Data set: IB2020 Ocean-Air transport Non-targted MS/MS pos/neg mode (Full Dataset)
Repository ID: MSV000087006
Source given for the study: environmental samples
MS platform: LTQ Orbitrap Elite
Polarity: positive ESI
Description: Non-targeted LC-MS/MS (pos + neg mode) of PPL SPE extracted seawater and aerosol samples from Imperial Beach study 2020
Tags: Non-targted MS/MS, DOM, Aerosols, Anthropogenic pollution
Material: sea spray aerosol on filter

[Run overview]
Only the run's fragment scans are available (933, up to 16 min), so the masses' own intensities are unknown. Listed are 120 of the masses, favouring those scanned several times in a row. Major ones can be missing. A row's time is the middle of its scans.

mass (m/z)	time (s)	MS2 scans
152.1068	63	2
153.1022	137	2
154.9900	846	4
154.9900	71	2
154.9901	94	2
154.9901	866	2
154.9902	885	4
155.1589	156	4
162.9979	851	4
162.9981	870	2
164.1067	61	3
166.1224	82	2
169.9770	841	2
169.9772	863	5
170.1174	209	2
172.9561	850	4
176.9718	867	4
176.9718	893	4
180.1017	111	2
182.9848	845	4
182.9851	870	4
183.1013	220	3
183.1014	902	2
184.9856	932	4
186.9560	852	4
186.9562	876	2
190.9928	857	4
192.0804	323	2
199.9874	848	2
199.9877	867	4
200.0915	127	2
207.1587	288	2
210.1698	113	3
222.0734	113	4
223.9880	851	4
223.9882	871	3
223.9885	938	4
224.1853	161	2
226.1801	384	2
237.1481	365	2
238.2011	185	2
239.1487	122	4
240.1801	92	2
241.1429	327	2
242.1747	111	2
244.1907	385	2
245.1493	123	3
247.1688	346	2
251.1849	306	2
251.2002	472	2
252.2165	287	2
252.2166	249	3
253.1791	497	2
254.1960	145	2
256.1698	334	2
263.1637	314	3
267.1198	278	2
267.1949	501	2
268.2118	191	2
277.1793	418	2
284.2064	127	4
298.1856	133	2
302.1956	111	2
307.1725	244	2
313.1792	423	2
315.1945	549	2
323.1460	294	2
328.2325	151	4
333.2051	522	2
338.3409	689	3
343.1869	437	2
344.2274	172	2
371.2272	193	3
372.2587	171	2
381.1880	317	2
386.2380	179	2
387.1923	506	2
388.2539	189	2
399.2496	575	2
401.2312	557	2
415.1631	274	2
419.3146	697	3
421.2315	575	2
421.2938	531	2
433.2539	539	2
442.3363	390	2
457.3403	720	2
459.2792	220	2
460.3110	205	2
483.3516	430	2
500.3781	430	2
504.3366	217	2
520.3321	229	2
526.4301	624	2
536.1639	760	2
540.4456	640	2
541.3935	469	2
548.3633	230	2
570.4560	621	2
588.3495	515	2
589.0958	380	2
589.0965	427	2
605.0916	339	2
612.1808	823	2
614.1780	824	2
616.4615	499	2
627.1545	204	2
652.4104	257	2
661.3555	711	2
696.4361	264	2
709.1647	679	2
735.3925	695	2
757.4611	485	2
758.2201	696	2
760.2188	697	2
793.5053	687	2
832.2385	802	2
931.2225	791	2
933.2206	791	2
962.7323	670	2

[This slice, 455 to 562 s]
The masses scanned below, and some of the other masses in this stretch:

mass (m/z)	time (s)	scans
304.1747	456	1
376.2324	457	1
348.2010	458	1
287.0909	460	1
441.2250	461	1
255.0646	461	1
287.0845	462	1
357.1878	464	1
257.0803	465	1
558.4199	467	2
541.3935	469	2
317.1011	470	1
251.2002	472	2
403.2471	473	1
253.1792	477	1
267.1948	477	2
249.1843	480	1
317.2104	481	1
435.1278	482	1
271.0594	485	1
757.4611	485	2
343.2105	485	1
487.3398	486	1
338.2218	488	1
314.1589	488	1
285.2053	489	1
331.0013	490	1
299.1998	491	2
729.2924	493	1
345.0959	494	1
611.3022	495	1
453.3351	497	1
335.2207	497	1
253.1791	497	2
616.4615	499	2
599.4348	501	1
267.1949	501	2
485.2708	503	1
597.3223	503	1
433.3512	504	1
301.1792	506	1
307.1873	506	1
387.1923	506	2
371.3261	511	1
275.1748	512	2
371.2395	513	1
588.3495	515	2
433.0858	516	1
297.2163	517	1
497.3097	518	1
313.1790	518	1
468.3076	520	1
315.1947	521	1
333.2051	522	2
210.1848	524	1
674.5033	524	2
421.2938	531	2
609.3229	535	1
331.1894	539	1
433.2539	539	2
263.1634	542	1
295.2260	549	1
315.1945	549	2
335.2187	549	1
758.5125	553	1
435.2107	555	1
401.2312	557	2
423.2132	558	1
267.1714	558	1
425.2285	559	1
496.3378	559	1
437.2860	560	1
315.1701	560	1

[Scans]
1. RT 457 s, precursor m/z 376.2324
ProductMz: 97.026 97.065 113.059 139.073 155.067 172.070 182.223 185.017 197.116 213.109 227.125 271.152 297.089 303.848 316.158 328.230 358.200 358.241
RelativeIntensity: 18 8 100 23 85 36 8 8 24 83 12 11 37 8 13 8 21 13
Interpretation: Small ions: 113.059 C6H9O2+.

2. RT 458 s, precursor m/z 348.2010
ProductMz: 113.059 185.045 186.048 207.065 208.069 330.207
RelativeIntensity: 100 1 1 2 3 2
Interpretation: Tentative composition C16H30NO7+.
Peak formulas, by exact mass:
  113.059 C6H9O2+

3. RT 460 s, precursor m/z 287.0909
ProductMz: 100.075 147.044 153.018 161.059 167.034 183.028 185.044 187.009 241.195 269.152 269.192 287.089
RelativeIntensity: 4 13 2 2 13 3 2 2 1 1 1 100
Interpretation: [M+H]+ of C16H14O5; best candidate, uncertain: Sakuranetin, COc1cc(O)c2c(c1)OC(c1ccc(O)cc1)CC2=O. Class: Flavonoids.
Ranked candidates for C16H14O5 [M+H]+:
  Sakuranetin, COc1cc(O)c2c(c1)OC(c1ccc(O)cc1)CC2=O (0.70)
  none of these (0.30)
Peak formulas, by exact mass:
  147.044 C9H7O2+
  153.018 C7H5O4+
  161.059 C10H9O2+
  167.034 C8H7O4+
  183.028 C8H7O5+
  185.044 C8H9O5+
  287.089 precursor

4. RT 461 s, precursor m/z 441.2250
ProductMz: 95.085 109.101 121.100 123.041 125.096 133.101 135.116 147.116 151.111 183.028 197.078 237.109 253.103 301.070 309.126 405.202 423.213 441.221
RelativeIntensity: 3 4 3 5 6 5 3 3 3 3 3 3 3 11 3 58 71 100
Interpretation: Small ions: 133.101 C10H13+, 125.096 C8H13O+, 109.101 C8H13+.

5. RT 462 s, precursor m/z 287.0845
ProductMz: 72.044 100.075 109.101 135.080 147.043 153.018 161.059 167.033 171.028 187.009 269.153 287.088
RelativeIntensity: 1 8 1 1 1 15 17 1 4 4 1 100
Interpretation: Small ions: 100.075 C5H10NO+.

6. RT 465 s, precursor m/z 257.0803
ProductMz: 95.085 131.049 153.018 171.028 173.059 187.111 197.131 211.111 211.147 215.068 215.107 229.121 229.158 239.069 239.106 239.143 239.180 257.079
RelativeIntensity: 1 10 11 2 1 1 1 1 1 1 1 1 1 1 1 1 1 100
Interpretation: C15H13O4+; most likely C15H12O4 as [M+H]+. No structure assigned. A better scan would help confirm this.
Peak formulas, by exact mass:
  131.049 C9H7O+
  153.018 C7H5O4+
  173.059 C11H9O2+ (C4H4O2 lost)
  239.069 C15H11O3+ (H2O lost)
  257.079 precursor

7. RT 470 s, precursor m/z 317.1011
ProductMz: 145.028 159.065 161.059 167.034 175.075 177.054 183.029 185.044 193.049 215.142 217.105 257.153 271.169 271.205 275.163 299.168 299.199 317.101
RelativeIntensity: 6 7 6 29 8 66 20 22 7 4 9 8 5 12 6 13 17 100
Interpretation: C17H17O6+; most likely C17H16O6 as [M+H]+. No structure assigned.
Peak formulas, by exact mass:
  145.028 C9H5O2+
  159.065 C7H11O4+
  161.059 C10H9O2+
  167.034 C8H7O4+
  175.075 C11H11O2+
  177.054 C10H9O3+
  183.029 C8H7O5+
  185.044 C8H9O5+
  193.049 C10H9O4+
  317.101 precursor

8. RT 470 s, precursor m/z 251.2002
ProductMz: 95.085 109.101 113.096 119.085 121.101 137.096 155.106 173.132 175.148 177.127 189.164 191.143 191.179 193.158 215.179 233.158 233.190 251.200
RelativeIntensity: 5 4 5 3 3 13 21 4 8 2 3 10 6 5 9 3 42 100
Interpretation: C16H27O2+; most likely C16H26O2 as [M+H]+. No structure assigned.
Peak formulas, by exact mass:
  95.085 C7H11+
  109.101 C8H13+
  113.096 C7H13O+
  119.085 C9H11+
  121.101 C9H13+
  137.096 C9H13O+
  155.106 C9H15O2+ (C7H12 lost)
  173.132 C13H17+
  175.148 C13H19+ (C3H8O2 lost)
  177.127 C12H17O+ (C4H10O lost)
  189.164 C14H21+ (C2H6O2 lost)
  191.143 C13H19O+ (C3H8O lost)
  191.179 C14H23+ (C2H4O2 lost)
  193.158 C13H21O+ (C3H6O lost)
  215.179 C16H23+ (2 H2O lost)
  233.190 C16H25O+ (H2O lost)
  251.200 precursor

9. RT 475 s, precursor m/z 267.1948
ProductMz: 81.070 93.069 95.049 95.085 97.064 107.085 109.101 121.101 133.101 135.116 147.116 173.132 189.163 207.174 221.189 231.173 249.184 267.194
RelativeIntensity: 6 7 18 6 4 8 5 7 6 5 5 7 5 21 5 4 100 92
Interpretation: Level 3: related to FA 18:2;O, with -C2H6 (-30.0470 Da). So [M+H]+ of C16H26O3. The link is tentative.
Peak formulas, by exact mass:
  81.070 C6H9+
  93.069 C7H9+
  95.085 C7H11+
  97.064 C6H9O+
  107.085 C8H11+
  109.101 C8H13+
  121.101 C9H13+
  133.101 C10H13+
  135.116 C10H15+
  147.116 C11H15+
  173.132 C13H17+
  221.189 C15H25O+ (CH2O2 lost)
  231.173 C16H23O+ (2 H2O lost)
  249.184 C16H25O2+ (H2O lost)
  267.194 precursor

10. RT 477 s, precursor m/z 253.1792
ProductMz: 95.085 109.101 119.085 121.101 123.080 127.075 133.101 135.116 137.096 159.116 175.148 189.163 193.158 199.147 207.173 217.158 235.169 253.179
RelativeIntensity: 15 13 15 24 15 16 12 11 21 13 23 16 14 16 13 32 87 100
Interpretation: C15H25O3+; most likely C15H24O3 as [M+H]+. No structure assigned.
Ranked candidates for C15H24O3 [M+H]+:
  7-methylidene-10-oxo-4-propan-2-ylundec-5-enoic acid, C=C(C=CC(CCC(=O)O)C(C)C)CCC(C)=O (0.25)
  tricinonoic acid, C=C(C=CC(CCC(C)=O)C(C)C)CCC(=O)O (0.15)
  none of these (0.60)
Peak formulas, by exact mass:
  95.085 C7H11+
  109.101 C8H13+
  119.085 C9H11+
  121.101 C9H13+
  123.080 C8H11O+
  127.075 C7H11O2+
  133.101 C10H13+
  135.116 C10H15+
  137.096 C9H13O+
  159.116 C12H15+
  175.148 C13H19+ (C2H6O3 lost)
  189.163 C14H21+ (CH2O2 + H2O lost)
  193.158 C13H21O+ (C2H4O2 lost)
  199.147 C15H19+ (3 H2O lost)
  207.173 C14H23O+ (CH2O2 lost)
  217.158 C15H21O+ (2 H2O lost)
  235.169 C15H23O2+ (H2O lost)
  253.179 precursor

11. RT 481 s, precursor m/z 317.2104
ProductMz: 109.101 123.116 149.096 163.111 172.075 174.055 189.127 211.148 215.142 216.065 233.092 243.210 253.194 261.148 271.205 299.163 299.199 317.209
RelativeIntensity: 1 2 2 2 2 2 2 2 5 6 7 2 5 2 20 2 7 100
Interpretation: C20H29O3+; most likely C20H28O3 as [M+H]+. No structure assigned. Class: Prenol lipids.
Ranked candidates for C20H28O3 [M+H]+:
  7-oxo-13-epi-pimara-8,15-dien-18-oic acid, C=CC1(C)CCC2=C(C1)C(=O)CC1C(C)(C(=O)O)CCCC21C (0.06)
  C=CC1(C)CCC2=C(CCC3C(C)(C(=O)O)CCCC23C)C1=O (0.06)
  C=CC1(C)CC2CCC3C(C)(C(=O)O)CCCC3(C)C2=CC1=O (0.03)
  none of these (0.85)
Peak formulas, by exact mass:
  109.101 C8H13+
  123.116 C9H15+
  149.096 C10H13O+
  163.111 C11H15O+
  189.127 C13H17O+
  211.148 C16H19+
  215.142 C15H19O+
  243.210 C18H27+ (C2H2O3 lost)
  253.194 C19H25+ (CH2O2 + H2O lost)
  261.148 C16H21O3+ (C4H8 lost)
  271.205 C19H27O+ (CH2O2 lost)
  299.199 C20H27O2+ (H2O lost)
  317.209 precursor

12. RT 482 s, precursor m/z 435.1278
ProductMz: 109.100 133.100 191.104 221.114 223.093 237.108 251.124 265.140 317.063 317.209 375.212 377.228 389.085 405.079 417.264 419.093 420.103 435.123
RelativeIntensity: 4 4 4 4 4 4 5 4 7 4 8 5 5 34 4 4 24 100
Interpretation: Mass differences fit C2H6O to 389.085. Small ions: 109.100 C8H13+.

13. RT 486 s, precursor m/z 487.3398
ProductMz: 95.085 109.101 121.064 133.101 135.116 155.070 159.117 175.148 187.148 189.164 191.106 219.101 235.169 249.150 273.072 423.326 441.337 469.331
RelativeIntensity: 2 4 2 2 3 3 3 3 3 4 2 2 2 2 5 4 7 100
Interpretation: C30H47O5+; most likely C30H46O5 as [M+H]+. No structure assigned.
Peak formulas, by exact mass:
  423.326 C29H43O2+ (CH2O2 + H2O lost)
  469.331 C30H45O4+ (H2O lost)

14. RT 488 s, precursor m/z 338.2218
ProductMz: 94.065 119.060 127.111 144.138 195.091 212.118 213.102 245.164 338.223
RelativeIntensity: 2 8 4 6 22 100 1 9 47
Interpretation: C21H28N3O+; most likely C21H27N3O as [M+H]+. No structure assigned. Class: Benzene and substituted derivatives.
Peak formulas, by exact mass:
  119.060 C7H7N2+
  127.111 C8H15O+
  144.138 C8H18NO+
  195.091 C13H11N2+
  212.118 C13H14N3+
  245.164 C15H21N2O+ (C6H7N lost)
  338.223 precursor

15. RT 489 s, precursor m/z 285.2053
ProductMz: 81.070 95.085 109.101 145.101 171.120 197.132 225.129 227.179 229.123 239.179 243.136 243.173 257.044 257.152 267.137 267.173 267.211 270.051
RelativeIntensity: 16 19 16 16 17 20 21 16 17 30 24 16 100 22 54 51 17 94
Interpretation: Tentative composition C16H29O4+. This ion alone may not settle the call.

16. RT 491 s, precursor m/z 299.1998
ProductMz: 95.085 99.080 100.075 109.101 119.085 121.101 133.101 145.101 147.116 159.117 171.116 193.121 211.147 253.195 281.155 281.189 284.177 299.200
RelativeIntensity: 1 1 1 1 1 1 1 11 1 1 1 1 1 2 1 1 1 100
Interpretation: Ion formula C20H27O2+; adduct and structure open.
Peak formulas, by exact mass:
  95.085 C7H11+
  99.080 C6H11O+
  109.101 C8H13+
  119.085 C9H11+
  121.101 C9H13+
  133.101 C10H13+
  145.101 C11H13+
  147.116 C11H15+
  159.117 C12H15+
  171.116 C13H15+
  193.121 C12H17O2+
  211.147 C16H19+ (C4H8O2 lost)
  253.195 C19H25+ (CH2O2 lost)
  281.189 C20H25O+ (H2O lost)
  299.200 precursor

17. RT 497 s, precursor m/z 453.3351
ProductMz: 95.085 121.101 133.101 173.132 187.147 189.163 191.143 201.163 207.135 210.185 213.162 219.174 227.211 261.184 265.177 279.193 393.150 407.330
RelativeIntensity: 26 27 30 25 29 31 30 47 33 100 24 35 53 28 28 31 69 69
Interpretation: Ion formula C30H45O3+; adduct and structure open.
Peak formulas, by exact mass:
  95.085 C7H11+
  121.101 C9H13+
  133.101 C10H13+
  173.132 C13H17+
  187.147 C14H19+
  189.163 C14H21+
  191.143 C13H19O+
  201.163 C15H21+
  219.174 C15H23O+
  261.184 C17H25O2+
  407.330 C29H43O+ (CH2O2 lost)

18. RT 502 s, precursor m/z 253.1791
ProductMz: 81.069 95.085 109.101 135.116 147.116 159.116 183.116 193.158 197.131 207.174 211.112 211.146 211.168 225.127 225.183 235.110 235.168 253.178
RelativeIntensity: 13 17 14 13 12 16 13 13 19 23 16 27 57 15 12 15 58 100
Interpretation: C15H25O3+; most likely C15H24O3 as [M+H]+. No structure assigned.
Peak formulas, by exact mass:
  81.069 C6H9+
  95.085 C7H11+
  109.101 C8H13+
  135.116 C10H15+
  147.116 C11H15+
  159.116 C12H15+
  183.116 C14H15+
  193.158 C13H21O+ (C2H4O2 lost)
  207.174 C14H23O+ (CH2O2 lost)
  235.168 C15H23O2+ (H2O lost)
  253.178 precursor

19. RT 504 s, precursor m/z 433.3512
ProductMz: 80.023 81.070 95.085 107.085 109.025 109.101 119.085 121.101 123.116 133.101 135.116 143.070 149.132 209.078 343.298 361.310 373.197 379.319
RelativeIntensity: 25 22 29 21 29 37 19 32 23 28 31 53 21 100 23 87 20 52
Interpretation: Mass differences fit 3 H2O to 379.319. Small ions: 149.132 C11H17+, 143.070 C7H11O3+, 135.116 C10H15+, 133.101 C10H13+, 123.116 C9H15+, 121.101 C9H13+, 119.085 C9H11+, 109.101 C8H13+, 107.085 C8H11+, 95.085 C7H11+, 81.070 C6H9+.

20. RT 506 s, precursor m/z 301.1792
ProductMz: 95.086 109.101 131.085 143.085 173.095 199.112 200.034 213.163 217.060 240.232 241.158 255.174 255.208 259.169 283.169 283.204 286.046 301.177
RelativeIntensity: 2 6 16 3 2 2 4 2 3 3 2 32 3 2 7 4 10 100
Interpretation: Ion formula C19H25O3+; adduct and structure open.
Peak formulas, by exact mass:
  109.101 C8H13+
  131.085 C10H11+
  143.085 C11H11+
  173.095 C12H13O+
  199.112 C14H15O+
  213.163 C16H21+ (C3H4O3 lost)
  241.158 C17H21O+ (C2H4O2 lost)
  255.174 C18H23O+ (CH2O2 lost)
  259.169 C17H23O2+ (C2H2O lost)
  283.169 C19H23O2+ (H2O lost)
  301.177 precursor

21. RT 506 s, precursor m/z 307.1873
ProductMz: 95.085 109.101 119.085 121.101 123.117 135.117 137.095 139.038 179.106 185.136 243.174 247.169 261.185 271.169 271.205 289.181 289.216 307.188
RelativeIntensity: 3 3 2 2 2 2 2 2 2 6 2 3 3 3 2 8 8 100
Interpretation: Ion formula C16H28NaO4+; adduct and structure open. This ion alone may not settle the call.
Peak formulas, by exact mass:
  95.085 C7H11+
  109.101 C8H13+
  119.085 C9H11+
  121.101 C9H13+
  123.117 C9H15+
  135.117 C10H15+
  137.095 C9H13O+
  139.038 C7H7O3+
  179.106 C11H15O2+
  247.169 C16H23O2+
  307.188 precursor

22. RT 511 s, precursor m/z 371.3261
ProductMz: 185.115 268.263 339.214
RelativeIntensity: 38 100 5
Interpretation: Ion formula C21H43N2O3+; adduct and structure open. Class: Carboxylic acids and derivatives.
Peak formulas, by exact mass:
  268.263 C17H34NO+

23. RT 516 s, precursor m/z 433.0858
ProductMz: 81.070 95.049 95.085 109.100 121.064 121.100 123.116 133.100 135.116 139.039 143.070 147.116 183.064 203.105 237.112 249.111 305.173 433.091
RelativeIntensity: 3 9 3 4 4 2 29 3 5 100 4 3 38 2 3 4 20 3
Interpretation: Small ions: 139.039 C7H7O3+, 135.116 C10H15+, 123.116 C9H15+, 95.049 C6H7O+. Ranked ion formulas (unconfirmed): C19H17N2O10+ 0.09.

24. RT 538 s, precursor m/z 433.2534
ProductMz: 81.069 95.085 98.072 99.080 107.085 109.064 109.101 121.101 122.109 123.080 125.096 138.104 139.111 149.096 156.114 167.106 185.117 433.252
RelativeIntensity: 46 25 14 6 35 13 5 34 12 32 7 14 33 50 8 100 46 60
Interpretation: Small ions: 149.096 C10H13O+, 139.111 C9H15O+, 125.096 C8H13O+, 123.080 C8H11O+, 121.101 C9H13+, 109.101 C8H13+, 109.064 C7H9O+, 107.085 C8H11+, 99.080 C6H11O+, 95.085 C7H11+, 81.069 C6H9+. Ranked ion formulas (unconfirmed): C20H37N2O8+ 0.49.

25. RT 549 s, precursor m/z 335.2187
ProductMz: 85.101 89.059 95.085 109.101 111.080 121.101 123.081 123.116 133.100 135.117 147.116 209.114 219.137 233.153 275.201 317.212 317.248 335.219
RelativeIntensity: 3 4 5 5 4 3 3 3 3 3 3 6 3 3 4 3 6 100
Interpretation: Tentative composition C18H32NaO4+. A better scan would help confirm this.
Peak formulas, by exact mass:
  85.101 C6H13+
  95.085 C7H11+
  109.101 C8H13+
  111.080 C7H11O+
  121.101 C9H13+
  123.081 C8H11O+
  123.116 C9H15+
  135.117 C10H15+
  147.116 C11H15+
  209.114 C10H18NaO3+
  233.153 C15H21O2+
  335.219 precursor

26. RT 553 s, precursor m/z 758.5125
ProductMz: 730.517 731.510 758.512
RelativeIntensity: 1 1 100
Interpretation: C38H69N7NaO7+; most likely C38H69N7O7 as [M+Na]+. No structure assigned. Class: Carboxylic acids and derivatives. This ion alone may not settle the call.
Peak formulas, by exact mass:
  730.517 C37H69N7NaO6+ (CO lost)
  758.512 precursor

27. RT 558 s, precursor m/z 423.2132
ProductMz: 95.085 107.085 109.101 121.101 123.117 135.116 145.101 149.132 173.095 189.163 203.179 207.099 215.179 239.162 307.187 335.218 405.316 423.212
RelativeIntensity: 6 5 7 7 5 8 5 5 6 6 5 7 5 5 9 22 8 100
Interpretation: Tentative composition C24H32NaO5+.
Peak formulas, by exact mass:
  95.085 C7H11+
  107.085 C8H11+
  109.101 C8H13+
  121.101 C9H13+
  123.117 C9H15+
  135.116 C10H15+
  145.101 C11H13+
  149.132 C11H17+
  173.095 C12H13O+
  189.163 C14H21+
  203.179 C15H23+
  207.099 C10H16NaO3+
  215.179 C16H23+
  239.162 C12H24NaO3+
  307.187 C16H28NaO4+
  423.212 precursor

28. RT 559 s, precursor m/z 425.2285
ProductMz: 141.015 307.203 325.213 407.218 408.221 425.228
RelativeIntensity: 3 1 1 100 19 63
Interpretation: Tentative composition C24H34NaO5+.
Peak formulas, by exact mass:
  407.218 C24H32NaO4+ (H2O lost)
  425.228 precursor

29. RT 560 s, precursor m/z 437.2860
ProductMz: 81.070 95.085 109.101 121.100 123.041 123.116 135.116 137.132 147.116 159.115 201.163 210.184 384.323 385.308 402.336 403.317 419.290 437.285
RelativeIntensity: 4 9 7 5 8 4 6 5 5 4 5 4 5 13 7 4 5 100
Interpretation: Tentative composition C23H42NaO6+. This ion alone may not settle the call.
Peak formulas, by exact mass:
  81.070 C6H9+
  95.085 C7H11+
  109.101 C8H13+
  121.100 C9H13+
  123.041 C5H8NaO2+
  123.116 C9H15+
  135.116 C10H15+
  137.132 C10H17+
  147.116 C11H15+
  201.163 C15H21+
  437.285 precursor

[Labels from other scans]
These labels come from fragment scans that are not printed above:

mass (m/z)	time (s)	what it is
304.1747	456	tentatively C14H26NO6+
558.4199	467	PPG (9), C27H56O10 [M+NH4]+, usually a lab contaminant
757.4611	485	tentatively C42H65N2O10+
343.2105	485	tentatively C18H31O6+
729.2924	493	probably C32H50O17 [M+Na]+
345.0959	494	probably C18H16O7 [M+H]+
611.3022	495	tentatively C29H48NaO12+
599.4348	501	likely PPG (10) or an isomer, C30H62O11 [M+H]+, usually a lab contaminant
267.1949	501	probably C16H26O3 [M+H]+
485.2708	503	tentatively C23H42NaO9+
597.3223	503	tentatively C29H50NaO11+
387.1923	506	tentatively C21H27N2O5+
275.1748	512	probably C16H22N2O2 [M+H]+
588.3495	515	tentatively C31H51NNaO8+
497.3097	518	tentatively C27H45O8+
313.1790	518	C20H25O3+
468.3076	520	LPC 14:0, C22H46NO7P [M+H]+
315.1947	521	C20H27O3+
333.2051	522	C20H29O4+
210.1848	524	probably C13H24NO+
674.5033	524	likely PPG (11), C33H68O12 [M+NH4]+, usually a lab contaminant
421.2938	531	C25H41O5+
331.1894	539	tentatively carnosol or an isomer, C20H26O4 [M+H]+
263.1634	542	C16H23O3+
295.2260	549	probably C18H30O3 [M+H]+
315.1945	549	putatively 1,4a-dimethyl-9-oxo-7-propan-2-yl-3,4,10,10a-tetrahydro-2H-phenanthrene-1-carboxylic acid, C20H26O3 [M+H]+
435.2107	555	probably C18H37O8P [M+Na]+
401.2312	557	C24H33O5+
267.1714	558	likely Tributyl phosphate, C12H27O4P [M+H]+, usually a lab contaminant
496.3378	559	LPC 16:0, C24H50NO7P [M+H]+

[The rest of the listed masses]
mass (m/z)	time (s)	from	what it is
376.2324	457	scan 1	unassigned
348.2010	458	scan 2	tentatively C16H30NO7+
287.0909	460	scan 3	tentatively Sakuranetin, C16H14O5 [M+H]+
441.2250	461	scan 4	unassigned
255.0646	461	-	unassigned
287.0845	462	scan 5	unassigned
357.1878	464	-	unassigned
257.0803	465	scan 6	probably C15H12O4 [M+H]+
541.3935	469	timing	probably [M+H]+ of the molecule that gives 558.4199 (PPG (9)), usually a lab contaminant
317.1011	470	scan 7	probably C17H16O6 [M+H]+
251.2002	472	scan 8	probably C16H26O2 [M+H]+
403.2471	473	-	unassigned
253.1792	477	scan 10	probably C15H24O3 [M+H]+
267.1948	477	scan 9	probably C16H26O3 [M+H]+
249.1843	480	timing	probably [M+H-H2O]+ of the molecule that gives 267.1948 (C16H26O3)
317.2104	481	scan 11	probably C20H28O3 [M+H]+
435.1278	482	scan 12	unassigned
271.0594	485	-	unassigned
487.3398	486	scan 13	probably C30H46O5 [M+H]+
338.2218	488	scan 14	probably C21H27N3O [M+H]+
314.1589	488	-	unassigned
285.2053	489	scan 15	tentatively C16H29O4+
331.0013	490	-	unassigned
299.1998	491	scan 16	C20H27O2+
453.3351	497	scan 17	C30H45O3+
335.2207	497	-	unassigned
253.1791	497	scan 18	probably C15H24O3 [M+H]+
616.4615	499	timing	probably [M+NH4]+ of the molecule that gives 599.4348 (likely PPG (10) or an isomer), usually a lab contaminant
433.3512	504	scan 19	unassigned
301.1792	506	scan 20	C19H25O3+
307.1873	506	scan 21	probably C16H28NaO4+
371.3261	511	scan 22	C21H43N2O3+
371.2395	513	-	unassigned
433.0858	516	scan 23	unassigned
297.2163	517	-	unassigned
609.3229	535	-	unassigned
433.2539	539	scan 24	unassigned
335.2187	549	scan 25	tentatively C18H32NaO4+
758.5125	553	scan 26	probably C38H69N7O7 [M+Na]+
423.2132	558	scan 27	tentatively C24H32NaO5+
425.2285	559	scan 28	tentatively C24H34NaO5+
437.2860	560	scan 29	tentatively C23H42NaO6+
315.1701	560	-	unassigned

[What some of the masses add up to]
- At 467 s, 2 masses probably come from one molecule, PPG (9) (C27H56O10), usually a lab contaminant: 558.4199 [M+NH4]+ and 541.3935 [M+H]+.
- At 477 s, 2 masses probably come from one molecule, C16H26O3: 267.1948 [M+H]+ and 249.1843 [M+H-H2O]+.
- At 501 s, 2 masses probably come from one molecule, likely PPG (10) or an isomer (C30H62O11), usually a lab contaminant: 599.4348 [M+H]+ and 616.4615 [M+NH4]+.